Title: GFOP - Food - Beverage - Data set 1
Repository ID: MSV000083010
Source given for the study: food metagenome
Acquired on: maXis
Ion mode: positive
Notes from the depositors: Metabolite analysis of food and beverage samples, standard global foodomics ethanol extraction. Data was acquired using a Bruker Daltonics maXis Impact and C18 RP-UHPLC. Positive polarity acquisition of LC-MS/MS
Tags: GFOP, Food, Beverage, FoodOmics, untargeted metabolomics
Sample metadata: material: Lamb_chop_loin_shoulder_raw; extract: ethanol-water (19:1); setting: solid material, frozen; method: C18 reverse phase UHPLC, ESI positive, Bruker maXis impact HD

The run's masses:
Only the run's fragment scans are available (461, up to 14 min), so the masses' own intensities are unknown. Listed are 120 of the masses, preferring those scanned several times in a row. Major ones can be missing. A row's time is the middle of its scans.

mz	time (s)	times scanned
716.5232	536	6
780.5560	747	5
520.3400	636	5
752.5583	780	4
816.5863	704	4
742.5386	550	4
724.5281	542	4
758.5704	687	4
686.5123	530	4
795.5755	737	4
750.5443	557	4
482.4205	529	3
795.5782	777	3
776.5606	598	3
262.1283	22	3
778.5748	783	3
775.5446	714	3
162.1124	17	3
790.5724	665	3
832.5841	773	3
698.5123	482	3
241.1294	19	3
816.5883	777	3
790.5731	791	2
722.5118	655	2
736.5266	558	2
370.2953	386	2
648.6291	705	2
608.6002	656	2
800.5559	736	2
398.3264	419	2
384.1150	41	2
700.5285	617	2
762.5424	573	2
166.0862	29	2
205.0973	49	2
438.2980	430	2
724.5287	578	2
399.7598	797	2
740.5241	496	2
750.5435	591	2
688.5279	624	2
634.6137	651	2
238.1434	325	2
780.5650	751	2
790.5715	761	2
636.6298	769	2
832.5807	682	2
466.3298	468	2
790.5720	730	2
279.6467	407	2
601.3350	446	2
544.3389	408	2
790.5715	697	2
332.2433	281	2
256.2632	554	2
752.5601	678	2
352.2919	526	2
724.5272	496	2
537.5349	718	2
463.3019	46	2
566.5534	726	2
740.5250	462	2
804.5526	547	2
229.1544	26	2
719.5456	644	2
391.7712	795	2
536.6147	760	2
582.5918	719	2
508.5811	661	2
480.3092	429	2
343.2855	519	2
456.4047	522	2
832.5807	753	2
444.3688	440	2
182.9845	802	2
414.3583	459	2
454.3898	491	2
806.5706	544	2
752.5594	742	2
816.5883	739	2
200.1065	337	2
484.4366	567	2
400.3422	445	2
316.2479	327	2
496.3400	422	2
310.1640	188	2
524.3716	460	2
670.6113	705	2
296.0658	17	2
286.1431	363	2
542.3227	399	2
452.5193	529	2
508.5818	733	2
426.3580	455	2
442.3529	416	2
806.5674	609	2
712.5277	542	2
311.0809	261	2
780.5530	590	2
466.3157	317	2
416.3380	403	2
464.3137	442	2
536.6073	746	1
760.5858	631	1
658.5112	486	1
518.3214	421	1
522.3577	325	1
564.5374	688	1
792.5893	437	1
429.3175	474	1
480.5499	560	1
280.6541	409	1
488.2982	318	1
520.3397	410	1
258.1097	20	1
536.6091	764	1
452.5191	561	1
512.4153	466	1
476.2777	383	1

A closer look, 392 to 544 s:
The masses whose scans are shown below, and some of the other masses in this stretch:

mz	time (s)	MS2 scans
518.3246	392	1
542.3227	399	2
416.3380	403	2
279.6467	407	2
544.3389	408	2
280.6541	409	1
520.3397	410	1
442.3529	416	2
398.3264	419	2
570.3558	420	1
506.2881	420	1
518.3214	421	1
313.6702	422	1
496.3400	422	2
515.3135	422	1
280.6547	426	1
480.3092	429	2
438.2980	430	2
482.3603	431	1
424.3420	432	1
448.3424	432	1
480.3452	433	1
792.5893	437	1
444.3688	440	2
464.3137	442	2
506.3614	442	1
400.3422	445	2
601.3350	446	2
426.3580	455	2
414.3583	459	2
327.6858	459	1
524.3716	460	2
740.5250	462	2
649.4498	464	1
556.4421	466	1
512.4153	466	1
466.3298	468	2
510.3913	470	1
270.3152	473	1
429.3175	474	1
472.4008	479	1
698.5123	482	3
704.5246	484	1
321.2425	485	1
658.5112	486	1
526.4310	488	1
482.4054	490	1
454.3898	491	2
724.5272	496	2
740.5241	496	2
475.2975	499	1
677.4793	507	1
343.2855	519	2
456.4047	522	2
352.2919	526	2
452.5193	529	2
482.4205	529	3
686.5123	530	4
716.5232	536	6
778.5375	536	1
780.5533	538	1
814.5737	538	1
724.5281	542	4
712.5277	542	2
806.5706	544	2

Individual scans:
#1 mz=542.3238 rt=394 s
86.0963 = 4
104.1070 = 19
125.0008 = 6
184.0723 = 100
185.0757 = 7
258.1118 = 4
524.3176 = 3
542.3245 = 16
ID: Likely the lipid LPC 20:5 (C28H48NO7P, [M+H]+). Estimated probability 0.83.
Peaks:
  104.1070 C5H14NO+
  542.3245 precursor

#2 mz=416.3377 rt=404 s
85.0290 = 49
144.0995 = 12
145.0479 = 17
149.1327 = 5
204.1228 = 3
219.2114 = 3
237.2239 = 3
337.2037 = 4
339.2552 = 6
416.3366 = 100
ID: Ion formula probably C23H46NO5+. A better scan would help confirm this. Estimated probability 0.74.
Peaks:
  85.0290 C4H5O2+
  149.1327 C11H17+
  204.1228 C9H18NO4+
  219.2114 C16H27+
  416.3366 precursor

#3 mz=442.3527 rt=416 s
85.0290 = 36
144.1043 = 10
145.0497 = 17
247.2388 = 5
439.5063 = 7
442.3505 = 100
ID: Ion formula probably C25H48NO5+. Estimated probability 0.84. Likely class: Fatty Acyls.
Peaks:
  85.0290 C4H5O2+
  145.0497 C6H9O4+
  442.3505 precursor

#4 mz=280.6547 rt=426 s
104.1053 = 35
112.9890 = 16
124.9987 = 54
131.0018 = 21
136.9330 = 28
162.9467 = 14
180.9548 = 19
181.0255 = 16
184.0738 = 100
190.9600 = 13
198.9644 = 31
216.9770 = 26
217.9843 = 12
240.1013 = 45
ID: Likely inorganic or metal-containing ion. A better scan would help confirm this. Estimated probability 0.78.

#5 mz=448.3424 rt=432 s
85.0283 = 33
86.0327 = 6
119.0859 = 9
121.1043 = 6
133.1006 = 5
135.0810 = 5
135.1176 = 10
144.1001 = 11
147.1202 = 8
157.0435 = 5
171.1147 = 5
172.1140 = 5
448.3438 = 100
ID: The ion is C27H46NO4+. Estimated probability 0.97. Likely class: Fatty Acyls. A better scan would help confirm this.
Peaks:
  85.0283 C4H5O2+
  119.0859 C9H11+
  133.1006 C10H13+
  135.0810 C9H11O+
  135.1176 C10H15+
  448.3438 precursor

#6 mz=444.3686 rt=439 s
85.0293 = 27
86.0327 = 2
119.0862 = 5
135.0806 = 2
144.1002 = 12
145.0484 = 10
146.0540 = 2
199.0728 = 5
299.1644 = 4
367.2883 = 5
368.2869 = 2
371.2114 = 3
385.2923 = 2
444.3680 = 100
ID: The ion is C25H50NO5+. A better scan would help confirm this.

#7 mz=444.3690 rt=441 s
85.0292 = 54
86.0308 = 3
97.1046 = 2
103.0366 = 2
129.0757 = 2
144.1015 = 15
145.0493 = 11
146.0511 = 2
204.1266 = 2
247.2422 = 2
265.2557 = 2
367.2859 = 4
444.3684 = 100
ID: [M+H]+ of CAR 18:0;O, C25H49NO5 (rule-based lipid annotation).
Peaks:
  85.0292 C4H5O2+
  144.1015 C7H14NO2+
  145.0493 C6H9O4+
  444.3684 precursor

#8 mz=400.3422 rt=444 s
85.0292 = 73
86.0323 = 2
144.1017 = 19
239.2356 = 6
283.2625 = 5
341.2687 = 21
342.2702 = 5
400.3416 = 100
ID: CAR 16:0, C23H46NO4, [M]+ (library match).
Peaks:
  85.0292 C4H5O2+
  144.1017 C7H14NO2+
  400.3416 precursor

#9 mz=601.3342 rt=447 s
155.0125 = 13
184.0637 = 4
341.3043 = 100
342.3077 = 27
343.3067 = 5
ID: A weak lead: LPI 18:0, C27H53O12P, [M+H]+. Estimated probability 0.55.
Peaks:
  341.3043 C21H41O3+

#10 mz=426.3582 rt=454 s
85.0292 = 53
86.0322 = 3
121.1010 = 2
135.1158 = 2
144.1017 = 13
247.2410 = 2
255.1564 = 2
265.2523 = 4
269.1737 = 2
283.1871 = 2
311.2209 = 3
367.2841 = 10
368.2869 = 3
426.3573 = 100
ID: Level 3: CAR 18:1 | C25H47NO4 | [M+H]+. Double-bond position and branching are not determined.
Peaks:
  85.0292 C4H5O2+
  121.1010 C9H13+
  144.1017 C7H14NO2+
  265.2523 C18H33O+
  269.1737 C15H25O4+
  311.2209 C18H31O4+
  367.2841 C22H39O4+ (loss of C3H9N)
  426.3573 precursor

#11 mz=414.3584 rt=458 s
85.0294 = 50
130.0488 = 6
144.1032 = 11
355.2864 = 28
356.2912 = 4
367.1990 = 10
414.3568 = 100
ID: Level 3: CAR 17:0 | C24H47NO4 | [M+H]+.
Peaks:
  130.0488 C5H8NO3+
  414.3568 precursor

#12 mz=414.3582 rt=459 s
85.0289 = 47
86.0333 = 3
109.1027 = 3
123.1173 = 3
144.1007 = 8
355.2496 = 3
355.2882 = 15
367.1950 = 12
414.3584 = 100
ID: The ion is C24H48NO4+. Estimated probability 0.96. Likely class: Fatty Acyls. A better scan would help confirm this.
Peaks:
  85.0289 C4H5O2+
  123.1173 C9H15+
  414.3584 precursor

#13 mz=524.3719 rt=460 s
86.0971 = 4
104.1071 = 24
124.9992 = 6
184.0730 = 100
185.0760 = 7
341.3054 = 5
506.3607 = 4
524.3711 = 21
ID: lysophosphatidylcholine; LPC 18:0; C26H54NO7P; [M+H]+.
Peaks:
  104.1071 C5H14NO+
  124.9992 C2H6O4P+
  341.3054 C21H41O3+
  524.3711 precursor

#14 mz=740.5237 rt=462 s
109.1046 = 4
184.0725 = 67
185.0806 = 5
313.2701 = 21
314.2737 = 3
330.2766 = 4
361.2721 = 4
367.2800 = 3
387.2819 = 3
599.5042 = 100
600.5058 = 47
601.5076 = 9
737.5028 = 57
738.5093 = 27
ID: The ion is C41H75NO8P+. Estimated probability 1.00. Likely class: Glycerophospholipids.
Peaks:
  185.0806 C9H13O4+
  361.2721 C23H37O3+
  599.5042 C39H67O4+

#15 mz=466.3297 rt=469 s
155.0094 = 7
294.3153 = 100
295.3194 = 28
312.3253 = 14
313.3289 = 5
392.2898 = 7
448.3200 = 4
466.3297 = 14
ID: C23H49NO6P+; most likely C23H48NO6P as [M+H]+. No structure assigned. Estimated probability 0.98.
Possible structures for C23H48NO6P [M+H]+ (probability):
  9% CCCCCCCCC=CCCCCCCCCNCCOP(=O)(O)OCC(O)CO (in silico)
  91% something else
Peaks:
  155.0094 C3H8O5P+
  294.3153 C20H40N+
  312.3253 C20H42NO+
  466.3297 precursor

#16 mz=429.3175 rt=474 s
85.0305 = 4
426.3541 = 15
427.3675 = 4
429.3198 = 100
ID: Ion formula probably C22H46NaO6+. Another ion of the same compound would help confirm this.

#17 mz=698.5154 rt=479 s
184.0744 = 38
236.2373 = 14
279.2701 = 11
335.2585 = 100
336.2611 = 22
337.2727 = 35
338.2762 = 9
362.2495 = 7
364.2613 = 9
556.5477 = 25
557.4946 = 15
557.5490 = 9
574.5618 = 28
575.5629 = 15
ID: The ion is C39H73NO7P+. Estimated probability 0.97.
Peaks:
  236.2373 C16H30N+
  335.2585 C21H35O3+
  337.2727 C21H37O3+
  364.2613 C18H39NO4P+
  557.4946 C37H65O3+

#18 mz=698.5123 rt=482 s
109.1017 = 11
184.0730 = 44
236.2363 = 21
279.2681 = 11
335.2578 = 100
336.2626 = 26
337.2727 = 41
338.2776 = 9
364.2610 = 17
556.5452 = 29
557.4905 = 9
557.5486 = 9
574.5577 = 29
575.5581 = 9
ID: The ion is C39H73NO7P+. Estimated probability 0.97. Likely class: Glycerophospholipids.
Peaks:
  109.1017 C8H13+
  236.2363 C16H30N+
  279.2681 C19H35O+
  335.2578 C21H35O3+
  337.2727 C21H37O3+
  364.2610 C18H39NO4P+
  556.5452 C38H70NO+
  557.4905 C37H65O3+
  574.5577 C38H72NO2+

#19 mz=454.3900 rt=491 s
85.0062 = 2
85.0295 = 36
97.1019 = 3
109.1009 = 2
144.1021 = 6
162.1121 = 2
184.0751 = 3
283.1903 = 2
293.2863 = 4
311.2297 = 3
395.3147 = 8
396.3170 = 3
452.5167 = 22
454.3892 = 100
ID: Level 3: CAR 20:1 | C27H51NO4 | [M+H]+.
Peaks:
  97.1019 C7H13+
  109.1009 C8H13+
  144.1021 C7H14NO2+
  162.1121 C7H16NO3+
  283.1903 C16H27O4+
  395.3147 C24H43O4+ (loss of C3H9N)
  454.3892 precursor

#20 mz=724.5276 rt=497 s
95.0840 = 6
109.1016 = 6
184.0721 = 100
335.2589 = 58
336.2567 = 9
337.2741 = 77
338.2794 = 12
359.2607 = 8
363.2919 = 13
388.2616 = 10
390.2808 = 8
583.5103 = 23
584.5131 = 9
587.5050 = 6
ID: Ion formula probably C41H75NO7P+. Estimated probability 0.58.
Peaks:
  109.1016 C8H13+
  335.2589 C21H35O3+
  337.2741 C21H37O3+
  363.2919 C26H37N+•
  583.5103 C39H67O3+
  587.5050 C38H67O4+

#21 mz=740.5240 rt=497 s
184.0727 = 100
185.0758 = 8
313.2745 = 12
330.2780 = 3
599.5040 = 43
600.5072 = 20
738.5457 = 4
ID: The ion is C41H75NO8P+. Estimated probability 1.00.
Peaks:
  313.2745 C19H37O3+
  599.5040 C39H67O4+

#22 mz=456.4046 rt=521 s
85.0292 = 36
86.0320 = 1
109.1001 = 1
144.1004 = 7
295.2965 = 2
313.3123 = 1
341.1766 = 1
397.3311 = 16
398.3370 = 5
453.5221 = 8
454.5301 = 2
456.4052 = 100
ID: Level 3: CAR 20:0 | C27H53NO4 | [M+H]+. Branching and the place of the chain on the backbone are not determined.
Peaks:
  85.0292 C4H5O2+
  397.3311 C24H45O4+ (loss of C3H9N)
  456.4052 precursor

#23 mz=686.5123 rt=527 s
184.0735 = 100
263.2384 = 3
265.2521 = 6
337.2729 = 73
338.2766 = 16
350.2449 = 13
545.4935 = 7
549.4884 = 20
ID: The ion is C38H73NO7P+. Estimated probability 0.97. Likely class: Glycerophospholipids.
Peaks:
  265.2521 C18H33O+
  337.2729 C21H37O3+
  350.2449 C17H37NO4P+
  545.4935 C36H65O3+
  549.4884 C35H65O4+

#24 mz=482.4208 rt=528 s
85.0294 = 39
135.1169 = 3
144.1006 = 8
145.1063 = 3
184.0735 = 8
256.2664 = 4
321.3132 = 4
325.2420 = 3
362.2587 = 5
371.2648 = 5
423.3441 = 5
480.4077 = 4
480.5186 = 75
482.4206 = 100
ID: Level 3: CAR 22:1 | C29H55NO4 | [M+H]+.
Peaks:
  135.1169 C10H15+
  482.4206 precursor

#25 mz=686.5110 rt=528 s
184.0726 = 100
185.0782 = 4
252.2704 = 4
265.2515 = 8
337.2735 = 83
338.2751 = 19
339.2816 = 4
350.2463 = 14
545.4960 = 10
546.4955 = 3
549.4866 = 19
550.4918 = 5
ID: The ion is C38H73NO7P+. Estimated probability 0.97. Likely class: Glycerophospholipids.
Peaks:
  265.2515 C18H33O+
  337.2735 C21H37O3+
  549.4866 C35H65O4+

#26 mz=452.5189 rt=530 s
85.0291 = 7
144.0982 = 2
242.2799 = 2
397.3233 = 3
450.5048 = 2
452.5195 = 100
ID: Ion formula probably C31H66N+.

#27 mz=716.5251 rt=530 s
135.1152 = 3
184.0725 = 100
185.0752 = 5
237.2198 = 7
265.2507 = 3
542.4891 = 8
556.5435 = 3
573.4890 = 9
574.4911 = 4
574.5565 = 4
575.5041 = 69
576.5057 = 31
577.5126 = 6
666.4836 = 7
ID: The ion is C39H75NO8P+. Estimated probability 1.00. Likely class: Glycerophospholipids.
Peaks:
  573.4890 C37H65O4+
  574.5565 C38H72NO2+
  575.5041 C37H67O4+
  666.4836 C38H69NO6P+

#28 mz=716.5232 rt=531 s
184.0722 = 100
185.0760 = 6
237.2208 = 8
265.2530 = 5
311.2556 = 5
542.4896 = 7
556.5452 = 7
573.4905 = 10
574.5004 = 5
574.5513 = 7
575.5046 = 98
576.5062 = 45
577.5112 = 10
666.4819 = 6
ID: The ion is C39H75NO8P+. Estimated probability 1.00.
Peaks:
  237.2208 C16H29O+
  265.2530 C18H33O+
  556.5452 C38H70NO+
  575.5046 C37H67O4+
  666.4819 C38H69NO6P+

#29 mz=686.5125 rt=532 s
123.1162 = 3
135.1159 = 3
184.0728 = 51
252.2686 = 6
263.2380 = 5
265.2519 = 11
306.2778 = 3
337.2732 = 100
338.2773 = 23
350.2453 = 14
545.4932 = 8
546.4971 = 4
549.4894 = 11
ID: The ion is C38H73NO7P+. Estimated probability 0.97. Likely class: Glycerophospholipids.
Peaks:
  252.2686 C17H34N+
  263.2380 C18H31O+
  265.2519 C18H33O+
  337.2732 C21H37O3+
  350.2453 C17H37NO4P+
  545.4932 C36H65O3+
  549.4894 C35H65O4+

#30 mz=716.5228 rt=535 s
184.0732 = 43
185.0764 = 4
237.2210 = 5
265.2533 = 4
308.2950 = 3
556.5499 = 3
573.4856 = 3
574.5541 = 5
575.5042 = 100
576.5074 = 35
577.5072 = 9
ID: The ion is C39H75NO8P+. Estimated probability 1.00. Likely class: Glycerophospholipids.
Peaks:
  237.2210 C16H29O+
  574.5541 C38H72NO2+
  575.5042 C37H67O4+

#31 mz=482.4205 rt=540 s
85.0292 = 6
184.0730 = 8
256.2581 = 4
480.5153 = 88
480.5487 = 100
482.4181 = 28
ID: The ion is C29H56NO4+. A better scan would help confirm this. Some main peaks are unassigned, so the spectrum may be mixed.

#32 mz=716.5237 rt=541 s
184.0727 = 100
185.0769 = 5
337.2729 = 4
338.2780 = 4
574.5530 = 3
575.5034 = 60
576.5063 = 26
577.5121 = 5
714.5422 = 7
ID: The ion is C39H75NO8P+. Estimated probability 1.00. Likely class: Glycerophospholipids.
Peaks:
  575.5034 C37H67O4+

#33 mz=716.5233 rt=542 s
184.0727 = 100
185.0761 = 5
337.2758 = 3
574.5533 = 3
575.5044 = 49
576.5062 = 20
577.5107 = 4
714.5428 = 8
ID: The ion is C39H75NO8P+. Estimated probability 1.00. Likely class: Glycerophospholipids.
Peaks:
  575.5044 C37H67O4+

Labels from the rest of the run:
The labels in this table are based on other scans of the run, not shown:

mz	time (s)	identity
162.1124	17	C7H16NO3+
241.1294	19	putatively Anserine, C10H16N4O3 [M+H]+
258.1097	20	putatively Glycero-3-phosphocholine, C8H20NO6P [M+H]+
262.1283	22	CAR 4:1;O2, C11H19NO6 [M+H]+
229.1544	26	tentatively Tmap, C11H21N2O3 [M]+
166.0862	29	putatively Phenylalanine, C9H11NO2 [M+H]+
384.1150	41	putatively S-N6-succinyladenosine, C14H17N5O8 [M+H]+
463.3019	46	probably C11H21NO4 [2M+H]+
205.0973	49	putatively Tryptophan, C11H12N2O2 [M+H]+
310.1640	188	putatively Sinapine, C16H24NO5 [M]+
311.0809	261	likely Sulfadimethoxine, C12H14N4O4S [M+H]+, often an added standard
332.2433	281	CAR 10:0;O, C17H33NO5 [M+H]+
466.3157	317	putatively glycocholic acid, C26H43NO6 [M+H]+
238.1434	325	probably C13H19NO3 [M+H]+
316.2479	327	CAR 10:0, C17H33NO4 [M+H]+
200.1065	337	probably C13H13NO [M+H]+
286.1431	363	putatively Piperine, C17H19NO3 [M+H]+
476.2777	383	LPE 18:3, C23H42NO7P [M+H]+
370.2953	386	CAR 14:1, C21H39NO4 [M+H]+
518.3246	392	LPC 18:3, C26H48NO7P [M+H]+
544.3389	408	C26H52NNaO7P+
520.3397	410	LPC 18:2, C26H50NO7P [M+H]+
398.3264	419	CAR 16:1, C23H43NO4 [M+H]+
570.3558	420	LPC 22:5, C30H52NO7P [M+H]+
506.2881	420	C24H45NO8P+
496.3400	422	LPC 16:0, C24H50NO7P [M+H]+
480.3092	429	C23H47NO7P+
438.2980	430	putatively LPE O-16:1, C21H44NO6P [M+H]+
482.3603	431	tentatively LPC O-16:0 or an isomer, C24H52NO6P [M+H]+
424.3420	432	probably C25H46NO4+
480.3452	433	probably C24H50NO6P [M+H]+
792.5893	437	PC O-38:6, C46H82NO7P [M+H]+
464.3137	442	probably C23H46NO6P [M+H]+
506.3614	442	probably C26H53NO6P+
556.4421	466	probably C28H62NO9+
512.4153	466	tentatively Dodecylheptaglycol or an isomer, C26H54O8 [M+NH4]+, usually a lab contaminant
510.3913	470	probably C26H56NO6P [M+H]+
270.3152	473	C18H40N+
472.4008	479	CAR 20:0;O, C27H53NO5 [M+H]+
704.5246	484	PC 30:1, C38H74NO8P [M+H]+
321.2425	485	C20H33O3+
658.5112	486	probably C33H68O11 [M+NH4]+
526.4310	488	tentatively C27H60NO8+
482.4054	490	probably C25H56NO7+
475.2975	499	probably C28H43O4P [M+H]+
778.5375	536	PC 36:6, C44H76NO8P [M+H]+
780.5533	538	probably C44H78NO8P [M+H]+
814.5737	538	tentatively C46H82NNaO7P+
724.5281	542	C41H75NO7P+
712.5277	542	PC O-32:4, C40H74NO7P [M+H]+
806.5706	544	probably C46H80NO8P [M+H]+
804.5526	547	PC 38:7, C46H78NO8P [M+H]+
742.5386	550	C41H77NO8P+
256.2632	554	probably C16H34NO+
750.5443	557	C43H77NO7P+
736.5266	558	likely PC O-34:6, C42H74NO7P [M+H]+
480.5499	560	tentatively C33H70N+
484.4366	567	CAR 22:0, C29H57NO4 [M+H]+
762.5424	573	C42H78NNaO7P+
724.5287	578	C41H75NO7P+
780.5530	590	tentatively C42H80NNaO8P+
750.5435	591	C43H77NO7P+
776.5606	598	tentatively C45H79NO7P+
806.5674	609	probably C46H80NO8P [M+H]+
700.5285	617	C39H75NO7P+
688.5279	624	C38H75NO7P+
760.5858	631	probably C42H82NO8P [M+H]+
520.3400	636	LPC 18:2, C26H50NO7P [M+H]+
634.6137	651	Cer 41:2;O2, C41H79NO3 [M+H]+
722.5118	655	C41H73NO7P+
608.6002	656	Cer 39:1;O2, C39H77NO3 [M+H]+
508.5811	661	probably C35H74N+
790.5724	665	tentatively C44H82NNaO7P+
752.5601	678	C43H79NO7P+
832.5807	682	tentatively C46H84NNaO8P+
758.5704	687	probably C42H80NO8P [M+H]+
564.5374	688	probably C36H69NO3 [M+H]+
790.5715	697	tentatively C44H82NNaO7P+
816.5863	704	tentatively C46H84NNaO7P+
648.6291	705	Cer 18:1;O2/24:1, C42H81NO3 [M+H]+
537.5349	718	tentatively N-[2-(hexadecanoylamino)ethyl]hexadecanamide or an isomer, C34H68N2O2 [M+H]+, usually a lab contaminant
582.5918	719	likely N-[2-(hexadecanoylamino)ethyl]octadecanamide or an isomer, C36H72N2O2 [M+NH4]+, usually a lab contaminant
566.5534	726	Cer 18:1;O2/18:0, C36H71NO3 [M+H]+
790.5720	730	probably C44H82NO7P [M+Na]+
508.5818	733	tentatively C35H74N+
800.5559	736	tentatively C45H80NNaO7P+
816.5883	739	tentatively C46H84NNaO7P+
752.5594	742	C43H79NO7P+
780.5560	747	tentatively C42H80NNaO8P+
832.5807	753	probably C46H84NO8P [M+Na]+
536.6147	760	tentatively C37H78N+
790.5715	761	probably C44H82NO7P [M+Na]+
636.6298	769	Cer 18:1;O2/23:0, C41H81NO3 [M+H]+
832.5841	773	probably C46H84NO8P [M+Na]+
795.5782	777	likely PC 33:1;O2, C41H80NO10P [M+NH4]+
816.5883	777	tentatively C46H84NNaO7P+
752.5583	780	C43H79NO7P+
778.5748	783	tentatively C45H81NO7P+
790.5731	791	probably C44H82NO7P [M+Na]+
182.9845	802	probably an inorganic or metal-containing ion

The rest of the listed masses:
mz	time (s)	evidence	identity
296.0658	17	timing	probably [M+K]+ of the molecule that gives 258.1097 (putatively Glycero-3-phosphocholine)
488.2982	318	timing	probably [M+Na]+ of the molecule that gives 466.3157 (putatively glycocholic acid)
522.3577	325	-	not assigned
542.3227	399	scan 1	likely LPC 20:5, C28H48NO7P [M+H]+
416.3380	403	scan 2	tentatively C23H46NO5+
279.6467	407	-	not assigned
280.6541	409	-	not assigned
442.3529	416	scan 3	tentatively C25H48NO5+
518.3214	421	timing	probably [M+Na]+ of the molecule that gives 496.3400 (LPC 16:0)
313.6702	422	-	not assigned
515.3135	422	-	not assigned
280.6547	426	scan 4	probably an inorganic or metal-containing ion
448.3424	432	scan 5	probably C27H46NO4+
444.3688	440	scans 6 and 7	CAR 18:0;O, C25H49NO5 [M+H]+
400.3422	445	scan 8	putatively CAR 16:0, C23H46NO4 [M]+
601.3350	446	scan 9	tentatively LPI 18:0, C27H53O12P [M+H]+
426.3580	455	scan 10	CAR 18:1, C25H47NO4 [M+H]+
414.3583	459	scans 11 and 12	CAR 17:0, C24H47NO4 [M+H]+
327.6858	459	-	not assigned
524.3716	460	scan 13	LPC 18:0, C26H54NO7P [M+H]+
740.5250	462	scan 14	C41H75NO8P+
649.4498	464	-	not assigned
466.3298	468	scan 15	probably C23H48NO6P [M+H]+
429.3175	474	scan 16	tentatively C22H46NaO6+
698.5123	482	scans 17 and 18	C39H73NO7P+
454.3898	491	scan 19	CAR 20:1, C27H51NO4 [M+H]+
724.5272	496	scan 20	tentatively C41H75NO7P+
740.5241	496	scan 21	C41H75NO8P+
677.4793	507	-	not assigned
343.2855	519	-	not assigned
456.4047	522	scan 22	CAR 20:0, C27H53NO4 [M+H]+
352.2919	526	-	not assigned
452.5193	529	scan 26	tentatively C31H66N+
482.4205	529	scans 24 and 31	CAR 22:1, C29H55NO4 [M+H]+
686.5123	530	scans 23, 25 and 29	C38H73NO7P+
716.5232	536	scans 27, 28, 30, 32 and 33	C39H75NO8P+
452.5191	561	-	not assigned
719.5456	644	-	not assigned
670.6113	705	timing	probably [M+Na]+ of the molecule that gives 648.6291 (Cer 18:1;O2/24:1)
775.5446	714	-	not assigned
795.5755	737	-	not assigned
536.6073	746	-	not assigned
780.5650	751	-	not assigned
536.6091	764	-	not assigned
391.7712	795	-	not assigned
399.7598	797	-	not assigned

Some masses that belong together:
- At 20 s, 2 masses probably come from one molecule, putatively Glycero-3-phosphocholine (C8H20NO6P): 258.1097 [M+H]+ and 296.0658 [M+K]+.
- At 317 s, 2 masses probably come from one molecule, putatively glycocholic acid (C26H43NO6): 466.3157 [M+H]+ and 488.2982 [M+Na]+.
- At 422 s, 2 masses probably come from one molecule, LPC 16:0 (C24H50NO7P): 496.3400 [M+H]+ and 518.3214 [M+Na]+.
- At 705 s, 2 masses probably come from one molecule, Cer 18:1;O2/24:1 (C42H81NO3): 648.6291 [M+H]+ and 670.6113 [M+Na]+.